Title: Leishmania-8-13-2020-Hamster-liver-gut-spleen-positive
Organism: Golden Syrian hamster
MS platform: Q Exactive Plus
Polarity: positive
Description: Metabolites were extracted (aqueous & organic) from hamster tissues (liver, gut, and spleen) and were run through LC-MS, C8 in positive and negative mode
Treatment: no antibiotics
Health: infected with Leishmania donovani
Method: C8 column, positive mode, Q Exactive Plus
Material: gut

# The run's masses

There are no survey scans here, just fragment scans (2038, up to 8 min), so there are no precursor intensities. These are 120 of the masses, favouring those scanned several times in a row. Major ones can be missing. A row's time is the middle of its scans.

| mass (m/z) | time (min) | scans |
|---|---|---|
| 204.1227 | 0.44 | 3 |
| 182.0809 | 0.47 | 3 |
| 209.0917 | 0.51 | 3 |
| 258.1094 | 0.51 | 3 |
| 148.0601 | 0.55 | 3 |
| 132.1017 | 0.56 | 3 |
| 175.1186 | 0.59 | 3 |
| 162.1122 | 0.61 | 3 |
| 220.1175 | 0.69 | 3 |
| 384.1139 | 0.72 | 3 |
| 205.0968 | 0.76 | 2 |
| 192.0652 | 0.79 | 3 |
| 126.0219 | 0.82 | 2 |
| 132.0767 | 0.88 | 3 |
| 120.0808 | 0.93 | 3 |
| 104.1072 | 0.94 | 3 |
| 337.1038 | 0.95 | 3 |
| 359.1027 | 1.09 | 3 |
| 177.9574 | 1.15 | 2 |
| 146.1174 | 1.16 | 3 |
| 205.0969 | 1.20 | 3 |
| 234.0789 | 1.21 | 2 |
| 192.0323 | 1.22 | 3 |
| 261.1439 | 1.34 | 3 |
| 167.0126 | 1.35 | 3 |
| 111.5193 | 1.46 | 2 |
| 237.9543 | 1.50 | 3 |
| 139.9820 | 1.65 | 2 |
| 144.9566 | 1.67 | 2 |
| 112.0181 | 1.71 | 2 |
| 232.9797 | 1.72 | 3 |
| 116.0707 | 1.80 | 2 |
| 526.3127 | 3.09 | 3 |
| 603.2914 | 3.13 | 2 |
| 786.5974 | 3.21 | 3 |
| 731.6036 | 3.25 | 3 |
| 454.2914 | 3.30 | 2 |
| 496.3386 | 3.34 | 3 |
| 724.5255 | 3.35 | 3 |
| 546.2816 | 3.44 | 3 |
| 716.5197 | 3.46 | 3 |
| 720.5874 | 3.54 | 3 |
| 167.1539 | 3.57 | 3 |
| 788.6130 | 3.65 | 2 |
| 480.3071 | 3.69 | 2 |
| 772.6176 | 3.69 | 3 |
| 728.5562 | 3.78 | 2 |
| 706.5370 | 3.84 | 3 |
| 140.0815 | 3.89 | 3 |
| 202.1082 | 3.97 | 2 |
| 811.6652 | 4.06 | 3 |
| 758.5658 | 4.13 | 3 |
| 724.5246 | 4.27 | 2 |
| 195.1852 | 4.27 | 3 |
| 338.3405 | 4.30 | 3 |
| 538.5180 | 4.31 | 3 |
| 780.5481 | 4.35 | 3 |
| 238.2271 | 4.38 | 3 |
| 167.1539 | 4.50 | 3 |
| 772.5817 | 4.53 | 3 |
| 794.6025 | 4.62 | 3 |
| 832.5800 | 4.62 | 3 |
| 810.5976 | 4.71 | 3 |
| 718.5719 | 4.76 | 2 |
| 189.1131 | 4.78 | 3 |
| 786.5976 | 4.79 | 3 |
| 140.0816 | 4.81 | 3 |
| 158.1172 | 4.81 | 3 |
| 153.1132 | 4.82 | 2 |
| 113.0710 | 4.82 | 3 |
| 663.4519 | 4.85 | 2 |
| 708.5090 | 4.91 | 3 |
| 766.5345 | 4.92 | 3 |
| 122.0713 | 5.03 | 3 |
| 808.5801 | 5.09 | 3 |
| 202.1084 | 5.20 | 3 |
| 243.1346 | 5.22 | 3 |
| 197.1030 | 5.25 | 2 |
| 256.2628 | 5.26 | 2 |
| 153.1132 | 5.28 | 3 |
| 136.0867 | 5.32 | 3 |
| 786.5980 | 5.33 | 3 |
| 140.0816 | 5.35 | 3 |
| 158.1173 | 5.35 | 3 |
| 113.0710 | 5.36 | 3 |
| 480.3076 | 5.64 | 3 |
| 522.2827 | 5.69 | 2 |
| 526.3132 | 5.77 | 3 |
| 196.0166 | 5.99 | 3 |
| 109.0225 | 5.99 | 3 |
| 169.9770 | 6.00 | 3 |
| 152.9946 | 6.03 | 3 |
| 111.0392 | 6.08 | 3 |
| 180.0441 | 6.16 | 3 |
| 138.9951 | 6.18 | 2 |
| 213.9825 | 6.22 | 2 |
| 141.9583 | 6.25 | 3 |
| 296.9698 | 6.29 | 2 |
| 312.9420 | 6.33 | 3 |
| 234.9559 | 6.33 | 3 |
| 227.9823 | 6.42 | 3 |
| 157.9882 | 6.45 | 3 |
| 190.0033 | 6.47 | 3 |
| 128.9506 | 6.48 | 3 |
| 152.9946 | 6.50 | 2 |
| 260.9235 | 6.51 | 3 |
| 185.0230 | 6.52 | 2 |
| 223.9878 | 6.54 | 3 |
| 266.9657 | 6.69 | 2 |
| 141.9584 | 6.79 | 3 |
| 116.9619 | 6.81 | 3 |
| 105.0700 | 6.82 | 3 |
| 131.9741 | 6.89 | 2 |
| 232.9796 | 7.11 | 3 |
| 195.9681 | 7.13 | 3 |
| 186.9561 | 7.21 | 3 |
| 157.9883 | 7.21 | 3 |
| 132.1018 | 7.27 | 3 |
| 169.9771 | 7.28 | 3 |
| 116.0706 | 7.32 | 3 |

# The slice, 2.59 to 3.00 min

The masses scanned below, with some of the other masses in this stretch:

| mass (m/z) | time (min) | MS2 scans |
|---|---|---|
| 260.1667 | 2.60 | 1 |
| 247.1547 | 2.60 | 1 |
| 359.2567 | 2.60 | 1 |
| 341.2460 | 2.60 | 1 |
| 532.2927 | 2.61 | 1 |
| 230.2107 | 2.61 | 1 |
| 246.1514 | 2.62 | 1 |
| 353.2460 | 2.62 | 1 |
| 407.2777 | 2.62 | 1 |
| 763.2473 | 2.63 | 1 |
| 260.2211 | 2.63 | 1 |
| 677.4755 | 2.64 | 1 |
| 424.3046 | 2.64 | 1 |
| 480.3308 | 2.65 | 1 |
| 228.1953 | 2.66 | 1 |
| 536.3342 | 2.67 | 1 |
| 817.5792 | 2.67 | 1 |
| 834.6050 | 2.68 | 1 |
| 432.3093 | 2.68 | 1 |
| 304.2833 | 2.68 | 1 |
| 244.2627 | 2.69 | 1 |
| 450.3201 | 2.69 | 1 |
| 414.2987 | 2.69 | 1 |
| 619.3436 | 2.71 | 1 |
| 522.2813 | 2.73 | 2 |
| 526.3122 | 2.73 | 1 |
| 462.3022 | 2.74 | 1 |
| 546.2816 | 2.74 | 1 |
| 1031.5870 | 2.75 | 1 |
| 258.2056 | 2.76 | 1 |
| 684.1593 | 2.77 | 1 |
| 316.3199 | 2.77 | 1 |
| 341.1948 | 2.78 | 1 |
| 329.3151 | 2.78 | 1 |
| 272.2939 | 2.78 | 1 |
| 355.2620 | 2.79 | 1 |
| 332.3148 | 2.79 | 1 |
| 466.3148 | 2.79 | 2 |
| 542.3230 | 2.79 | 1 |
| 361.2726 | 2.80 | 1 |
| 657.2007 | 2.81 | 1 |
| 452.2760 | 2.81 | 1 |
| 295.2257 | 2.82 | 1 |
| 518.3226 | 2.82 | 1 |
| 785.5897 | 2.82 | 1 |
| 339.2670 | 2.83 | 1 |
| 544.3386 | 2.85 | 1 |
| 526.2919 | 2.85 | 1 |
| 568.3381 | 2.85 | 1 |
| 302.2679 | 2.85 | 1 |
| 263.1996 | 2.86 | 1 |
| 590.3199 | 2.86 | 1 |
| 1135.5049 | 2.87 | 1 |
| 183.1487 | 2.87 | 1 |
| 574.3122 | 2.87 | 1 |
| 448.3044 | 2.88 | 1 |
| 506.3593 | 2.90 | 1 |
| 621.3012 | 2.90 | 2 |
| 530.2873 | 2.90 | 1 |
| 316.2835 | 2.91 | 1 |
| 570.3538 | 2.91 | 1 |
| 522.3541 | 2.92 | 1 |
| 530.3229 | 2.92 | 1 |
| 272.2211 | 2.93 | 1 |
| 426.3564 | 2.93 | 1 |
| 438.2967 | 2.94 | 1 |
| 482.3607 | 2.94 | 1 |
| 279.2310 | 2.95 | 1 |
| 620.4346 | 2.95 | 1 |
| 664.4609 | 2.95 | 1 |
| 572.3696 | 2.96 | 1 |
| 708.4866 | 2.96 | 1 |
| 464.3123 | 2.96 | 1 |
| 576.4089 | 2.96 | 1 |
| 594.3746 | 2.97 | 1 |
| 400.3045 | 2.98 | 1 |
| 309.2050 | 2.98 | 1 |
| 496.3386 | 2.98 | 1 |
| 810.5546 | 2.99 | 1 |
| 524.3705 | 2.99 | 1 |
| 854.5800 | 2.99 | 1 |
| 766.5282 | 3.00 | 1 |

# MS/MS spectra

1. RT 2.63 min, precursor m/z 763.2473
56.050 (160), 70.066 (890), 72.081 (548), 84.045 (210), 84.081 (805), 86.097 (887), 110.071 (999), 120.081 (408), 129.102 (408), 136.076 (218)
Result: Small ions: 120.081 C8H10N+, 110.071 C5H8N3+, 86.097 C5H12N+, 84.081 C5H10N+, 84.045 C4H6NO+, 72.081 C4H10N+, 70.066 C4H8N+, 56.050 C3H6N+. Often a marker: 120.081 (phenylalanine immonium), 110.071 (histidine immonium), 86.097 (leucine or isoleucine immonium); isomers are possible. No formula scored well. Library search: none.

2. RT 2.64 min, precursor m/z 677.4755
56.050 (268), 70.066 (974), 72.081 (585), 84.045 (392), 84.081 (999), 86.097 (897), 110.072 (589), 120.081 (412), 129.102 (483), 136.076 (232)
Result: Small ions: 120.081 C8H10N+, 110.072 C5H8N3+, 86.097 C5H12N+, 84.081 C5H10N+, 84.045 C4H6NO+, 72.081 C4H10N+, 70.066 C4H8N+, 56.050 C3H6N+. Often a marker: 120.081 (phenylalanine immonium), 110.072 (histidine immonium), 84.081 (lysine or pipecolate immonium); isomers are possible. No formula scored well. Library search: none.

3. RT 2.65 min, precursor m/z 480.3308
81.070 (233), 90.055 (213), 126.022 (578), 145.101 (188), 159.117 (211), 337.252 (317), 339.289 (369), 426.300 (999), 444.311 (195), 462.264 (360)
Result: [M+H]+ of C27H45NO6; probably Ala-CA, CC(NC(=O)CCC(C)C1CCC2C3C(O)CC4CC(O)CCC4(C)C3CC(O)C12C)C(=O)O or a near isomer. Likely class: Steroids and steroid derivatives.
Peak formulas, by exact mass: 81.070: C6H9+; 90.055: C3H8NO2+; 145.101: C11H13+; 159.117: C12H15+; 337.252: C24H33O+; 339.289: C21H39O3+; 426.300: C27H40NO3+ (3 H2O lost); 444.311: C27H42NO4+ (2 H2O lost)

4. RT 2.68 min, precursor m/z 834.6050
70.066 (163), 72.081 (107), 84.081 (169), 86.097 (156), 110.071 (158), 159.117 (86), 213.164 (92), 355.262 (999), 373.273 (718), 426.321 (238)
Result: Tentatively cholic acid, CC(CCC(=O)O)C1CCC2C3C(O)CC4CC(O)CCC4(C)C3CC(O)C12C (C24H40O5, [2M+NH4]+). Likely class: Steroids and steroid derivatives. This ion alone may not settle the call.
Peak formulas, by exact mass: 70.066: C4H8N+; 72.081: C4H10N+; 84.081: C5H10N+; 86.097: C5H12N+; 159.117: C12H15+; 213.164: C16H21+; 355.262: C24H35O2+; 373.273: C24H37O3+; 426.321: C24H44NO5+

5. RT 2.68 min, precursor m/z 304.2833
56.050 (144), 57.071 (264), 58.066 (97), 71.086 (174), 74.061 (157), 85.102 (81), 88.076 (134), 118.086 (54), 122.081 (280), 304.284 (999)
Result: Likely formula C17H37NO3 ([M+H]+, ion C17H38NO3+).
Ranked candidates for C17H37NO3 [M+H]+: 0.49 N,N-bis(2-hydroxyethyl)tridecan-1-amine oxide, CCCCCCCCCCCCC[N+]([O-])(CCO)CCO; 0.51 something else
Peak formulas, by exact mass: 56.050: C3H6N+; 57.071: C4H9+; 58.066: C3H8N+; 71.086: C5H11+; 74.061: C3H8NO+; 85.102: C6H13+; 88.076: C4H10NO+; 118.086: C5H12NO2+; 122.081: C4H12NO3+; 304.284: C17H38NO3+ precursor

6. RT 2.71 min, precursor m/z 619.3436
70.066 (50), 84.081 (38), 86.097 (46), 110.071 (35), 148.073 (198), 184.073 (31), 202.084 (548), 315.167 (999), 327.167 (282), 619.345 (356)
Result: [M+Na]+ of C33H48N4O6, probably Stercobilinogen, CCC1C(=O)NC(Cc2[nH]c(Cc3[nH]c(CC4NC(=O)C(C)C4CC)c(C)c3CCC(=O)O)c(CCC(=O)O)c2C)C1C.
Ranked candidates for C33H48N4O6 [M+Na]+: 0.76 Stercobilinogen, CCC1C(=O)NC(Cc2[nH]c(Cc3[nH]c(CC4NC(=O)C(C)C4CC)c(C)c3CCC(=O)O)c(CCC(=O)O)c2C)C1C; 0.24 something else
Peak formulas, by exact mass: 70.066: C4H8N+ pyrrolinium (proline/pyrrolidine immonium); 86.097: C5H12N+; 148.073: C7H11NNaO+; 202.084: C10H13NNaO2+; 619.345: C33H48N4NaO6+ precursor

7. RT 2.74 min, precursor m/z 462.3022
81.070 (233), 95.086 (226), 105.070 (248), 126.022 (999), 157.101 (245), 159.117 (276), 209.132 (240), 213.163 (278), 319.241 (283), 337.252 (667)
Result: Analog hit: Taurodeoxycholic acid | CC(CCC(=O)NCCS(=O)(=O)O)C1CCC2C3CCC4CC(O)CCC4(C)C3CC(O)C12C | [M+H-2H2O]+ | delta -1.9793 | +CH2 -O. That gives C27H44NO3S+. The scaffold is a hypothesis.
Peak formulas, by exact mass: 81.070: C6H9+; 95.086: C7H11+; 105.070: C8H9+; 126.022: C2H8NO3S+; 157.101: C12H13+; 159.117: C12H15+; 213.163: C16H21+

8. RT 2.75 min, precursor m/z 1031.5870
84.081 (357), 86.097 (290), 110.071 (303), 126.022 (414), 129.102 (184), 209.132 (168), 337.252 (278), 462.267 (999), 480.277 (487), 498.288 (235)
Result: Ion formula C52H91N2O14S2+; adduct and structure open.
Peak formulas, by exact mass: 84.081: C5H10N+; 86.097: C5H12N+; 126.022: C2H8NO3S+; 129.102: C6H13N2O+

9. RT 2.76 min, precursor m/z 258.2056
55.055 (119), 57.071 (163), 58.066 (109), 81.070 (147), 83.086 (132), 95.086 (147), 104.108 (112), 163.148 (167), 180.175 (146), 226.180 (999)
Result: Likely formula C14H27NO3 ([M+H]+, ion C14H28NO3+).
Peak formulas, by exact mass: 55.055: C4H7+; 57.071: C4H9+; 58.066: C3H8N+; 81.070: C6H9+; 83.086: C6H11+; 95.086: C7H11+; 104.108: C5H14NO+; 163.148: C12H19+; 180.175: C12H22N+ (C2H6O3 lost); 226.180: C13H24NO2+ (CH4O lost)

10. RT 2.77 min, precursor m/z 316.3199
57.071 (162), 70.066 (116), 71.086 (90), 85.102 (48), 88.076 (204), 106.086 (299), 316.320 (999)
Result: Ion formula C19H42NO2+; adduct and structure open.
Peak formulas, by exact mass: 57.071: C4H9+; 71.086: C5H11+; 85.102: C6H13+; 316.320: C19H42NO2+ precursor

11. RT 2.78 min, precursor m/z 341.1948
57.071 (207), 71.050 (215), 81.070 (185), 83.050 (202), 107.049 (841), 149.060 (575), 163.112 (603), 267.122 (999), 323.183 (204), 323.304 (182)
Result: Formula only (level 4): ion C18H29O6+; adduct uncertain.
Peak formulas, by exact mass: 57.071: C4H9+; 71.050: C4H7O+; 81.070: C6H9+; 83.050: C5H7O+; 107.049: C7H7O+; 149.060: C9H9O2+; 163.112: C11H15O+; 267.122: C14H19O5+ (C4H10O lost)

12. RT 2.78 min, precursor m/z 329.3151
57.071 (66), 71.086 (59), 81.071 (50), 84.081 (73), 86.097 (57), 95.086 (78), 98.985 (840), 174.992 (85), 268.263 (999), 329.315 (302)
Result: [M+H]+ of C19H40N2O2; probably N,N-dimethyl-3-(tetradecanoylamino)propan-1-amine oxide, CCCCCCCCCCCCCC(=O)NCCC[N+](C)(C)[O-] or a near isomer. Likely class: Fatty Acyls.
Peak formulas, by exact mass: 57.071: C4H9+; 71.086: C5H11+; 81.071: C6H9+; 84.081: C5H10N+; 86.097: C5H12N+; 95.086: C7H11+; 268.263: C17H34NO+ (C2H7NO lost); 329.315: C19H41N2O2+ precursor

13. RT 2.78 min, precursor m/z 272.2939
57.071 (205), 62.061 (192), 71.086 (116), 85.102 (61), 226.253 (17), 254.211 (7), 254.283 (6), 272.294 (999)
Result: Likely formula C17H37NO ([M+H]+, ion C17H38NO+).
Ranked candidates for C17H37NO [M+H]+: 0.12 CCCCCCCCCCCCCC(C)NCCO (in silico); 0.10 2-pentadecoxyethanamine, CCCCCCCCCCCCCCCOCCN; 0.78 something else
Peak formulas, by exact mass: 57.071: C4H9+; 62.061: C2H8NO+; 71.086: C5H11+; 85.102: C6H13+; 226.253: C15H32N+ (C2H6O lost); 272.294: C17H38NO+ precursor

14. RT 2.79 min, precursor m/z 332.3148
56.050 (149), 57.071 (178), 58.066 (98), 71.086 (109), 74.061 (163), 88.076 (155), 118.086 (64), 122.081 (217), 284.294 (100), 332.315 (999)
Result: Ion formula C19H42NO3+; adduct and structure open.
Peak formulas, by exact mass: 56.050: C3H6N+; 57.071: C4H9+; 58.066: C3H8N+; 71.086: C5H11+; 74.061: C3H8NO+; 88.076: C4H10NO+; 118.086: C5H12NO2+; 122.081: C4H12NO3+; 284.294: C18H38NO+ (CH4O2 lost); 332.315: C19H42NO3+ precursor

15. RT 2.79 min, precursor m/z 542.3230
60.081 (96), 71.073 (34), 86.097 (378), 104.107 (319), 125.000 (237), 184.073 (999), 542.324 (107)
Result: LPC 20:5, C28H48NO7P, [M+H]+; lysophosphatidylcholine by its class-specific fragments.
Peak formulas, by exact mass: 60.081: C3H10N+; 86.097: C5H12N+; 104.107: C5H14NO+; 125.000: C2H6O4P+; 184.073: C5H15NO4P+; 542.324: C28H49NO7P+ precursor

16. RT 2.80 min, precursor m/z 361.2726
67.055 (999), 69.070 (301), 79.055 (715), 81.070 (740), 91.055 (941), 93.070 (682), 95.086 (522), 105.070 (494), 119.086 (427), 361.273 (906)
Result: Ion formula C23H37O3+; adduct and structure open.
Peak formulas, by exact mass: 67.055: C5H7+; 69.070: C5H9+; 79.055: C6H7+; 81.070: C6H9+; 91.055: C7H7+; 93.070: C7H9+; 95.086: C7H11+; 105.070: C8H9+; 119.086: C9H11+; 361.273: C23H37O3+ precursor

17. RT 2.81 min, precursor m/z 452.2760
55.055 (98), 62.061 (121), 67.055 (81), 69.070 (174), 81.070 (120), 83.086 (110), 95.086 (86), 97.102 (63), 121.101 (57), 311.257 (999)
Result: Level 3: LPE 16:1 | C21H42NO7P | [M+H]+. The chain is known only by its carbons and double bonds.
Peak formulas, by exact mass: 55.055: C4H7+; 62.061: C2H8NO+; 67.055: C5H7+; 69.070: C5H9+; 81.070: C6H9+; 83.086: C6H11+; 95.086: C7H11+; 97.102: C7H13+; 121.101: C9H13+; 311.257: C19H35O3+

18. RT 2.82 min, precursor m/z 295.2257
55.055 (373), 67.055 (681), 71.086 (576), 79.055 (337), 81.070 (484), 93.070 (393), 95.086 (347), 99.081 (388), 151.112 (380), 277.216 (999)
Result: Ion formula C18H31O3+; adduct and structure open.
Peak formulas, by exact mass: 55.055: C4H7+; 67.055: C5H7+; 71.086: C5H11+; 79.055: C6H7+; 81.070: C6H9+; 93.070: C7H9+; 95.086: C7H11+; 99.081: C6H11O+; 151.112: C10H15O+; 277.216: C18H29O2+ (H2O lost)

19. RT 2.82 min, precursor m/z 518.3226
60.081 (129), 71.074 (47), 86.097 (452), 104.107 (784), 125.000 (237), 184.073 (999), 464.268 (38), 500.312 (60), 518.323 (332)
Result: LPC 18:3, C26H48NO7P, [M+H]+; lysophosphatidylcholine by its class-specific fragments. The chain is known only by its carbons and double bonds.
Peak formulas, by exact mass: 60.081: C3H10N+; 86.097: C5H12N+; 104.107: C5H14NO+; 125.000: C2H6O4P+; 184.073: C5H15NO4P+; 500.312: C26H47NO6P+ (H2O lost); 518.323: C26H49NO7P+ precursor

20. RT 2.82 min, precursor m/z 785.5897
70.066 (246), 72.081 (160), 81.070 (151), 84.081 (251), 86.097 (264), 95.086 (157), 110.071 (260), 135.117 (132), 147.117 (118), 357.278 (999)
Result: Small ions: 147.117 C11H15+, 135.117 C10H15+, 110.071 C5H8N3+, 95.086 C7H11+, 86.097 C5H12N+, 84.081 C5H10N+, 81.070 C6H9+, 72.081 C4H10N+, 70.066 C4H8N+. Often a marker: 110.071 (histidine immonium), 84.081 (lysine or pipecolate immonium), 70.066 (proline immonium); isomers are possible. No formula scored well. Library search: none.

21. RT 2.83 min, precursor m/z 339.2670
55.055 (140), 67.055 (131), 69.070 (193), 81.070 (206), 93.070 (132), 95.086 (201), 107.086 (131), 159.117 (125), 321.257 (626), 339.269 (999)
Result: Ion formula probably C24H35O+. Possibly formed in the source.
Peak formulas, by exact mass: 55.055: C4H7+; 67.055: C5H7+; 69.070: C5H9+; 81.070: C6H9+; 93.070: C7H9+; 95.086: C7H11+; 107.086: C8H11+; 159.117: C12H15+; 321.257: C24H33+ (H2O lost); 339.269: C24H35O+ precursor

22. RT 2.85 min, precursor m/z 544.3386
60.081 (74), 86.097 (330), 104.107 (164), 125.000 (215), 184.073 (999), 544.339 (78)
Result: Ion formula C26H52NNaO7P+; adduct and structure open. Likely class: Glycerophospholipids. This ion alone may not settle the call.
Peak formulas, by exact mass: 60.081: C3H10N+; 86.097: C5H12N+; 104.107: C5H14NO+; 544.339: C26H52NNaO7P+ precursor

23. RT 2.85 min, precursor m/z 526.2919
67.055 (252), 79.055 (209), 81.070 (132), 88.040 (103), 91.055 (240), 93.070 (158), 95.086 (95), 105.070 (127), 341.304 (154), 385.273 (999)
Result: Lipid: LPE 22:6 (C27H44NO7P, [M+H]+).
Peak formulas, by exact mass: 67.055: C5H7+; 79.055: C6H7+; 81.070: C6H9+; 88.040: C3H6NO2+; 91.055: C7H7+; 93.070: C7H9+; 95.086: C7H11+; 105.070: C8H9+

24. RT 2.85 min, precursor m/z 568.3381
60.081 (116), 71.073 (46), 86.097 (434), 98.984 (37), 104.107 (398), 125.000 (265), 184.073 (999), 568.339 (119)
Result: LPC 22:6, C30H50NO7P, [M+H]+; lysophosphatidylcholine by its class-specific fragments. Double-bond position and branching are not determined.
Peak formulas, by exact mass: 60.081: C3H10N+; 86.097: C5H12N+; 104.107: C5H14NO+; 125.000: C2H6O4P+; 184.073: C5H15NO4P+; 568.339: C30H51NO7P+ precursor

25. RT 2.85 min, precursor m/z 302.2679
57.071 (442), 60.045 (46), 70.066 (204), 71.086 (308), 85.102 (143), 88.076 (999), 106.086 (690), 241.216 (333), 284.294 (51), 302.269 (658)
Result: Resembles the [M+H]+ spectrum of Lauryl diethanolamide (CCCCCCCCCCCC(=O)N(CCO)CCO, m/z 288.2533); the precursor differs by +CH2. Likely C17H35NO3, observed as [M+H]+. Probably one more CH2 (methylated form or homolog); the site is not known. The formula is firmer than the structure.
Peak formulas, by exact mass: 57.071: C4H9+; 60.045: C2H6NO+; 70.066: C4H8N+; 71.086: C5H11+; 85.102: C6H13+; 88.076: C4H10NO+; 106.086: C4H12NO2+; 241.216: C15H29O2+ (C2H7NO lost); 302.269: C17H36NO3+ precursor

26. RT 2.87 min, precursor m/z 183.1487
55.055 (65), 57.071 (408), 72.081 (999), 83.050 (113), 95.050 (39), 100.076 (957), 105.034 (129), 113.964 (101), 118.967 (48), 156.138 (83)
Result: Ion formula C10H19N2O+; adduct and structure open.
Peak formulas, by exact mass: 55.055: C4H7+; 57.071: C4H9+; 72.081: C4H10N+; 83.050: C5H7O+; 100.076: C5H10NO+ (C5H9N lost); 156.138: C9H18NO+ (HCN lost)

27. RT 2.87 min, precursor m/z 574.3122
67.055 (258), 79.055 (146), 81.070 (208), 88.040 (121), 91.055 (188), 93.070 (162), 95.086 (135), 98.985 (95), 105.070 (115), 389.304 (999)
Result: Probably LPS 22:4, C28H48NO9P, as [M+H]+.
Peak formulas, by exact mass: 67.055: C5H7+; 79.055: C6H7+; 81.070: C6H9+; 88.040: C3H6NO2+; 91.055: C7H7+; 93.070: C7H9+; 95.086: C7H11+; 98.985: H4O4P+; 105.070: C8H9+; 389.304: C25H41O3+

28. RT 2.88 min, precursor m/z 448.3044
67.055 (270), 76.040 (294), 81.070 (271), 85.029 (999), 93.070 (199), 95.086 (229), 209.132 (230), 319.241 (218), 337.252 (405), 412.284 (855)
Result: Tentatively glycocholic acid, CC(CCC(=O)NCC(=O)O)C1CCC2C3C(O)CC4CC(O)CCC4(C)C3CC(O)C12C (C26H43NO6, [M+H-H2O]+). Likely class: Steroids and steroid derivatives.
Ranked candidates for C26H43NO6 [M+H-H2O]+: 0.60 glycocholic acid, CC(CCC(=O)NCC(=O)O)C1CCC2C3C(O)CC4CC(O)CCC4(C)C3CC(O)C12C; 0.05 CC(CCC(=O)NCC(=O)O)C1CCC2C3(O)CCC4CC(O)CCC4(C)C3CC(O)C12C; 0.35 something else
Peak formulas, by exact mass: 67.055: C5H7+; 76.040: C2H6NO2+; 81.070: C6H9+; 85.029: C4H5O2+; 93.070: C7H9+; 95.086: C7H11+; 209.132: C16H17+; 319.241: C24H31+; 412.284: C26H38NO3+ (2 H2O lost)

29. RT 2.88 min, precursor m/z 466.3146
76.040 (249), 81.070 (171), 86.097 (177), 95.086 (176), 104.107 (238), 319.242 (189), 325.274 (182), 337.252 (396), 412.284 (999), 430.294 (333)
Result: Elutes with scan 28, and together they fit one molecule, C26H43NO6, as [M+H-H2O]+ there and [M+H]+ here. Tentative: glycocholic acid (C26H43NO6, [M+H]+), CC(CCC(=O)NCC(=O)O)C1CCC2C3C(O)CC4CC(O)CCC4(C)C3CC(O)C12C, or a close isomer.
Peak formulas, by exact mass: 76.040: C2H6NO2+; 81.070: C6H9+; 95.086: C7H11+; 319.242: C24H31+; 337.252: C24H33O+; 412.284: C26H38NO3+ (3 H2O lost); 430.294: C26H40NO4+ (2 H2O lost)

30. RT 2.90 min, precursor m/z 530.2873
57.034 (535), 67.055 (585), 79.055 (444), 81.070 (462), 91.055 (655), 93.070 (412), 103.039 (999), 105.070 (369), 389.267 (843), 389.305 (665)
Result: Ion formula C26H45NO8P+; adduct and structure open.
Peak formulas, by exact mass: 57.034: C3H5O+; 67.055: C5H7+; 79.055: C6H7+; 81.070: C6H9+; 91.055: C7H7+; 93.070: C7H9+; 103.039: C4H7O3+; 105.070: C8H9+; 389.305: C25H41O3+

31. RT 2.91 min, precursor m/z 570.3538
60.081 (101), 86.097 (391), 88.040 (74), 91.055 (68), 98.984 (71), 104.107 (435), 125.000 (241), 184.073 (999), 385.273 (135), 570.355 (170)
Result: [M+H]+ of LPC 22:5, C30H52NO7P (rule-based lipid annotation). The chain is known only by its carbons and double bonds.
Peak formulas, by exact mass: 60.081: C3H10N+; 86.097: C5H12N+; 88.040: C3H6NO2+; 91.055: C7H7+; 98.984: H4O4P+; 104.107: C5H14NO+; 125.000: C2H6O4P+; 184.073: C5H15NO4P+; 570.355: C30H53NO7P+ precursor

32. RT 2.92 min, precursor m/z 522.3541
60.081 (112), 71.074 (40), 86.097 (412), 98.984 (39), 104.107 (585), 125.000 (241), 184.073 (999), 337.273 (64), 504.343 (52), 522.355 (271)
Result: lysophosphatidylcholine; LPC 18:1; C26H52NO7P; [M+H]+.
Peak formulas, by exact mass: 60.081: C3H10N+; 86.097: C5H12N+; 104.107: C5H14NO+; 125.000: C2H6O4P+; 184.073: C5H15NO4P+; 337.273: C21H37O3+; 522.355: C26H53NO7P+ precursor

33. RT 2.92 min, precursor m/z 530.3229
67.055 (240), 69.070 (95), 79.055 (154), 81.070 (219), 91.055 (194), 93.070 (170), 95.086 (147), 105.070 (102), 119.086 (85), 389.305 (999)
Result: lysophosphatidylethanolamine; LPE 22:4; C27H48NO7P; [M+H]+. The chain is known only by its carbons and double bonds.
Peak formulas, by exact mass: 67.055: C5H7+; 69.070: C5H9+; 79.055: C6H7+; 81.070: C6H9+; 91.055: C7H7+; 93.070: C7H9+; 95.086: C7H11+; 105.070: C8H9+; 119.086: C9H11+; 389.305: C25H41O3+

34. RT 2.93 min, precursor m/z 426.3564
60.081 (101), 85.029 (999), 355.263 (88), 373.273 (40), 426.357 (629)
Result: Ion formula C25H48NO4+; adduct and structure open. Likely class: Fatty Acyls.
Peak formulas, by exact mass: 60.081: C3H10N+; 85.029: C4H5O2+; 426.357: C25H48NO4+ precursor

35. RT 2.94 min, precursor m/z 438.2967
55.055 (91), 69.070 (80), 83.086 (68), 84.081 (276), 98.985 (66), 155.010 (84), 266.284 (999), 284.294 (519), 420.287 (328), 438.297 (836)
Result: C21H44NO6P, [M+H]+: LPE O-16:1 or an isomer (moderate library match). The chain is known only by its carbons and double bonds.
Peak formulas, by exact mass: 83.086: C6H11+; 84.081: C5H10N+; 98.985: H4O4P+; 155.010: C3H8O5P+; 266.284: C18H36N+; 284.294: C18H38NO+; 420.287: C21H43NO5P+ (H2O lost); 438.297: C21H45NO6P+ precursor

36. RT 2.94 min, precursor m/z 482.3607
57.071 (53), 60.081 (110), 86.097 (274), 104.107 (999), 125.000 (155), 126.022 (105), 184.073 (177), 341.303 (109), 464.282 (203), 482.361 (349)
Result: Tentative: LPC O-16:0 (C24H52NO6P, [M+H]+).
Peak formulas, by exact mass: 57.071: C4H9+; 60.081: C3H10N+; 86.097: C5H12N+; 104.107: C5H14NO+; 125.000: C2H6O4P+; 184.073: C5H15NO4P+; 482.361: C24H53NO6P+ precursor

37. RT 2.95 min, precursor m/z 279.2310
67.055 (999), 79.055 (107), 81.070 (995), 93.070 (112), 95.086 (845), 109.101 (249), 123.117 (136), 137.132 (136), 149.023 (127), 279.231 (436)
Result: Ion formula C18H31O2+; adduct and structure open.
Peak formulas, by exact mass: 67.055: C5H7+; 79.055: C6H7+; 81.070: C6H9+; 93.070: C7H9+; 95.086: C7H11+; 109.101: C8H13+; 123.117: C9H15+; 137.132: C10H17+; 279.231: C18H31O2+ precursor

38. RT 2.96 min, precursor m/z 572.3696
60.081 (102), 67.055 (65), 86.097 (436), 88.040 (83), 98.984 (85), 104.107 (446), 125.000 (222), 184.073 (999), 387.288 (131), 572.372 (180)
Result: [M+H]+ of LPC 22:4, C30H54NO7P (rule-based lipid annotation).
Peak formulas, by exact mass: 60.081: C3H10N+; 67.055: C5H7+; 86.097: C5H12N+; 88.040: C3H6NO2+; 98.984: H4O4P+; 104.107: C5H14NO+; 125.000: C2H6O4P+; 184.073: C5H15NO4P+; 572.372: C30H55NO7P+ precursor

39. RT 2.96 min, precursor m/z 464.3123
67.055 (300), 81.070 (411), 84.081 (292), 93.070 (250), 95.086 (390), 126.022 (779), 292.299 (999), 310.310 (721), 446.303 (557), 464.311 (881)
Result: Small ions: 95.086 C7H11+, 93.070 C7H9+, 84.081 C5H10N+, 81.070 C6H9+, 67.055 C5H7+. Often a marker: 84.081 (lysine or pipecolate immonium); isomers are possible. Tentative formulas, best first: C25H42N3O5+, score 0.08. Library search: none.

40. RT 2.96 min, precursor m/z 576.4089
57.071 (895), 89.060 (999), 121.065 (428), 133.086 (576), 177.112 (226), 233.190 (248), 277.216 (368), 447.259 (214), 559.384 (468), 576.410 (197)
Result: Ion formula C30H58NO9+; adduct and structure open.
Peak formulas, by exact mass: 57.071: C4H9+; 89.060: C4H9O2+; 121.065: C8H9O+; 133.086: C6H13O3+; 177.112: C8H17O4+; 233.190: C16H25O+; 277.216: C18H29O2+; 447.259: C22H39O9+; 559.384: C30H55O9+ (NH3 lost); 576.410: C30H58NO9+ precursor

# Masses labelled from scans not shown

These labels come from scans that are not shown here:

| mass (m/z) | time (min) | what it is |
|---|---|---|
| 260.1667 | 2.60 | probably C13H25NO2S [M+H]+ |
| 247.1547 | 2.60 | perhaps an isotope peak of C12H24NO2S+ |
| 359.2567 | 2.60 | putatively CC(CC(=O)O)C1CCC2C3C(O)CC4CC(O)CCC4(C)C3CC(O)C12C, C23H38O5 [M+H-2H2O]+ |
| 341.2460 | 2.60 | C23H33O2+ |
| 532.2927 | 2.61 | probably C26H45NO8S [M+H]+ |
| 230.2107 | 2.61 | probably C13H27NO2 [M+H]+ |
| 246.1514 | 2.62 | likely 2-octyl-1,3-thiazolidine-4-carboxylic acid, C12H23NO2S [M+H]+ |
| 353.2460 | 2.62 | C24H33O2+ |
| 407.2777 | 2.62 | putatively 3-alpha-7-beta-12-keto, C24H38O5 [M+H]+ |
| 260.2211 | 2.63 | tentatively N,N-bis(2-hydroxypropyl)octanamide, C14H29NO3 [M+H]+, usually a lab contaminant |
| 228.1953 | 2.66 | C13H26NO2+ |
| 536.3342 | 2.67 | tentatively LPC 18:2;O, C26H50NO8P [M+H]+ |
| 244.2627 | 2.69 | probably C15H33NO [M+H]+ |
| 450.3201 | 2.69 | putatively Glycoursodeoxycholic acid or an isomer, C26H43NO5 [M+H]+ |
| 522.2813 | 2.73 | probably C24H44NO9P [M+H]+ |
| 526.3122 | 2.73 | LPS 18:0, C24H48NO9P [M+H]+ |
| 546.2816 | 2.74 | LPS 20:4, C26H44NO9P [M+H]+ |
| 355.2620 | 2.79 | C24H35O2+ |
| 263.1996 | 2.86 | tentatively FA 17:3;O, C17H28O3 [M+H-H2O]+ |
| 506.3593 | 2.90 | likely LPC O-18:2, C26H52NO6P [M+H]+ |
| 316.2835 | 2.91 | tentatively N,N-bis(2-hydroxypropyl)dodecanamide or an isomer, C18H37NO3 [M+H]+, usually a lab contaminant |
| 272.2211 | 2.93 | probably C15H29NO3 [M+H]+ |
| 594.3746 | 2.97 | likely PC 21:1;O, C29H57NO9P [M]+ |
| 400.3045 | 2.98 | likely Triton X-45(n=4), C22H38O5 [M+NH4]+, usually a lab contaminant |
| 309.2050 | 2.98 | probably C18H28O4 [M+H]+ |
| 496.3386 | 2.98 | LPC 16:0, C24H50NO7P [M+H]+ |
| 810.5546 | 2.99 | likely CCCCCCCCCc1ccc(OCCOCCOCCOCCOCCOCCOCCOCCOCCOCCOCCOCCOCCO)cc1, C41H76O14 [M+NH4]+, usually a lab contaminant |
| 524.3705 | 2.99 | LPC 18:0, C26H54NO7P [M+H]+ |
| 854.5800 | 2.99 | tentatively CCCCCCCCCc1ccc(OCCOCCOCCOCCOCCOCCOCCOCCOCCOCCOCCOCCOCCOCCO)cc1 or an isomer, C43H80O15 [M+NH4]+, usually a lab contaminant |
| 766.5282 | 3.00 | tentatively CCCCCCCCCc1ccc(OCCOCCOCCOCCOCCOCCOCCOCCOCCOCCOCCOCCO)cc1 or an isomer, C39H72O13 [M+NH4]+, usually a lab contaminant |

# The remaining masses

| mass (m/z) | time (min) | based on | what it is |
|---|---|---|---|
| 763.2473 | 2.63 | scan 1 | no label |
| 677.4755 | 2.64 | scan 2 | no label |
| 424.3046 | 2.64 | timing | probably [M+NH4]+ of the molecule that gives 407.2777 (putatively 3-alpha-7-beta-12-keto) |
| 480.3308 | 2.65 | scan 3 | likely Ala-CA or an isomer, C27H45NO6 [M+H]+ |
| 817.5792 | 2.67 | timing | probably [2M+H]+ of the molecule that gives 834.6050 (tentatively cholic acid) |
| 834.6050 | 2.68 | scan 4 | tentatively cholic acid, C24H40O5 [2M+NH4]+ |
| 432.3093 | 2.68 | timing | probably [M+H-H2O]+ of the molecule that gives 450.3201 (putatively Glycoursodeoxycholic acid or an isomer) |
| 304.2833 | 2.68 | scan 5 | probably C17H37NO3 [M+H]+ |
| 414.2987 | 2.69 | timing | probably [M+H-2H2O]+ of the molecule that gives 450.3201 (putatively Glycoursodeoxycholic acid or an isomer) |
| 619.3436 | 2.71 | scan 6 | likely Stercobilinogen, C33H48N4O6 [M+Na]+ |
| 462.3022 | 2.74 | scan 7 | C27H44NO3S+ |
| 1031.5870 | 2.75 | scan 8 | C52H91N2O14S2+ |
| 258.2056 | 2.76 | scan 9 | probably C14H27NO3 [M+H]+ |
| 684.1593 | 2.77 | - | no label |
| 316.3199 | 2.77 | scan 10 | C19H42NO2+ |
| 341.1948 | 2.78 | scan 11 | C18H29O6+ |
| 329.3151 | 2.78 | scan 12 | likely N,N-dimethyl-3-(tetradecanoylamino)propan-1-amine oxide or an isomer, C19H40N2O2 [M+H]+, usually a lab contaminant |
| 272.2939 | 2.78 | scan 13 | probably C17H37NO [M+H]+ |
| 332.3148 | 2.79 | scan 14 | C19H42NO3+ |
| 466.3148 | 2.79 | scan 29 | tentatively glycocholic acid or an isomer, C26H43NO6 [M+H]+ |
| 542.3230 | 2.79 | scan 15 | LPC 20:5, C28H48NO7P [M+H]+ |
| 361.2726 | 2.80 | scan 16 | C23H37O3+ |
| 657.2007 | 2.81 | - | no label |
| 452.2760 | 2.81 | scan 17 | LPE 16:1, C21H42NO7P [M+H]+ |
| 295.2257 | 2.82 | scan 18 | C18H31O3+ |
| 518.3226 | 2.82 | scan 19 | LPC 18:3, C26H48NO7P [M+H]+ |
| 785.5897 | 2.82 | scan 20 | no label |
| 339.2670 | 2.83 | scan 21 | tentatively C24H35O+ |
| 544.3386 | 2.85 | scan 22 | probably C26H52NNaO7P+ |
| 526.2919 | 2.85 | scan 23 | LPE 22:6, C27H44NO7P [M+H]+ |
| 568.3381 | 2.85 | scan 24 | LPC 22:6, C30H50NO7P [M+H]+ |
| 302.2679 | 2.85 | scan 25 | probably C17H35NO3 [M+H]+ |
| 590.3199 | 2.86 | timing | probably [M+Na]+ of the molecule that gives 568.3381 (LPC 22:6) |
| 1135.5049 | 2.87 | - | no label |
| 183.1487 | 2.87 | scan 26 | C10H19N2O+ |
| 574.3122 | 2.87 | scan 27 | likely LPS 22:4, C28H48NO9P [M+H]+ |
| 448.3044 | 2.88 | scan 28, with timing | probably [M+H-H2O]+ of the molecule that gives 466.3148 (tentatively glycocholic acid or an isomer) |
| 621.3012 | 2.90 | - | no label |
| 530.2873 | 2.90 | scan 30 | C26H45NO8P+ |
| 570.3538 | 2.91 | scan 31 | LPC 22:5, C30H52NO7P [M+H]+ |
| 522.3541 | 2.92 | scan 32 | LPC 18:1, C26H52NO7P [M+H]+ |
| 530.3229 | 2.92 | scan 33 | LPE 22:4, C27H48NO7P [M+H]+ |
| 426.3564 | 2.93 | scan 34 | C25H48NO4+ |
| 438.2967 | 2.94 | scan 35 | tentatively LPE O-16:1 or an isomer, C21H44NO6P [M+H]+ |
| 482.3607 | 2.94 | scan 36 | tentatively LPC O-16:0 or an isomer, C24H52NO6P [M+H]+ |
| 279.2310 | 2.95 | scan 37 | C18H31O2+ |
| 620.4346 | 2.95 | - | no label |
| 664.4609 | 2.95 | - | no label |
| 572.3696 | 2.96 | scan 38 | LPC 22:4, C30H54NO7P [M+H]+ |
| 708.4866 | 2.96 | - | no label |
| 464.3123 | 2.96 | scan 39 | no label |
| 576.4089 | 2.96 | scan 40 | C30H58NO9+ |

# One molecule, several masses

- At 2.62 min, 2 masses probably come from one molecule, putatively 3-alpha-7-beta-12-keto (C24H38O5): 407.2777 [M+H]+ and 424.3046 [M+NH4]+.
- At 2.68 min, 2 masses probably come from one molecule, tentatively cholic acid (C24H40O5): 834.6050 [2M+NH4]+ and 817.5792 [2M+H]+.
- At 2.69 min, 3 masses probably come from one molecule, putatively Glycoursodeoxycholic acid or an isomer (C26H43NO5): 450.3201 [M+H]+, 432.3093 [M+H-H2O]+ and 414.2987 [M+H-2H2O]+.
- At 2.79 min, 2 masses probably come from one molecule, tentatively glycocholic acid or an isomer (C26H43NO6): 466.3148 [M+H]+ and 448.3044 [M+H-H2O]+.
- At 2.85 min, 2 masses probably come from one molecule, LPC 22:6 (C30H50NO7P): 568.3381 [M+H]+ and 590.3199 [M+Na]+.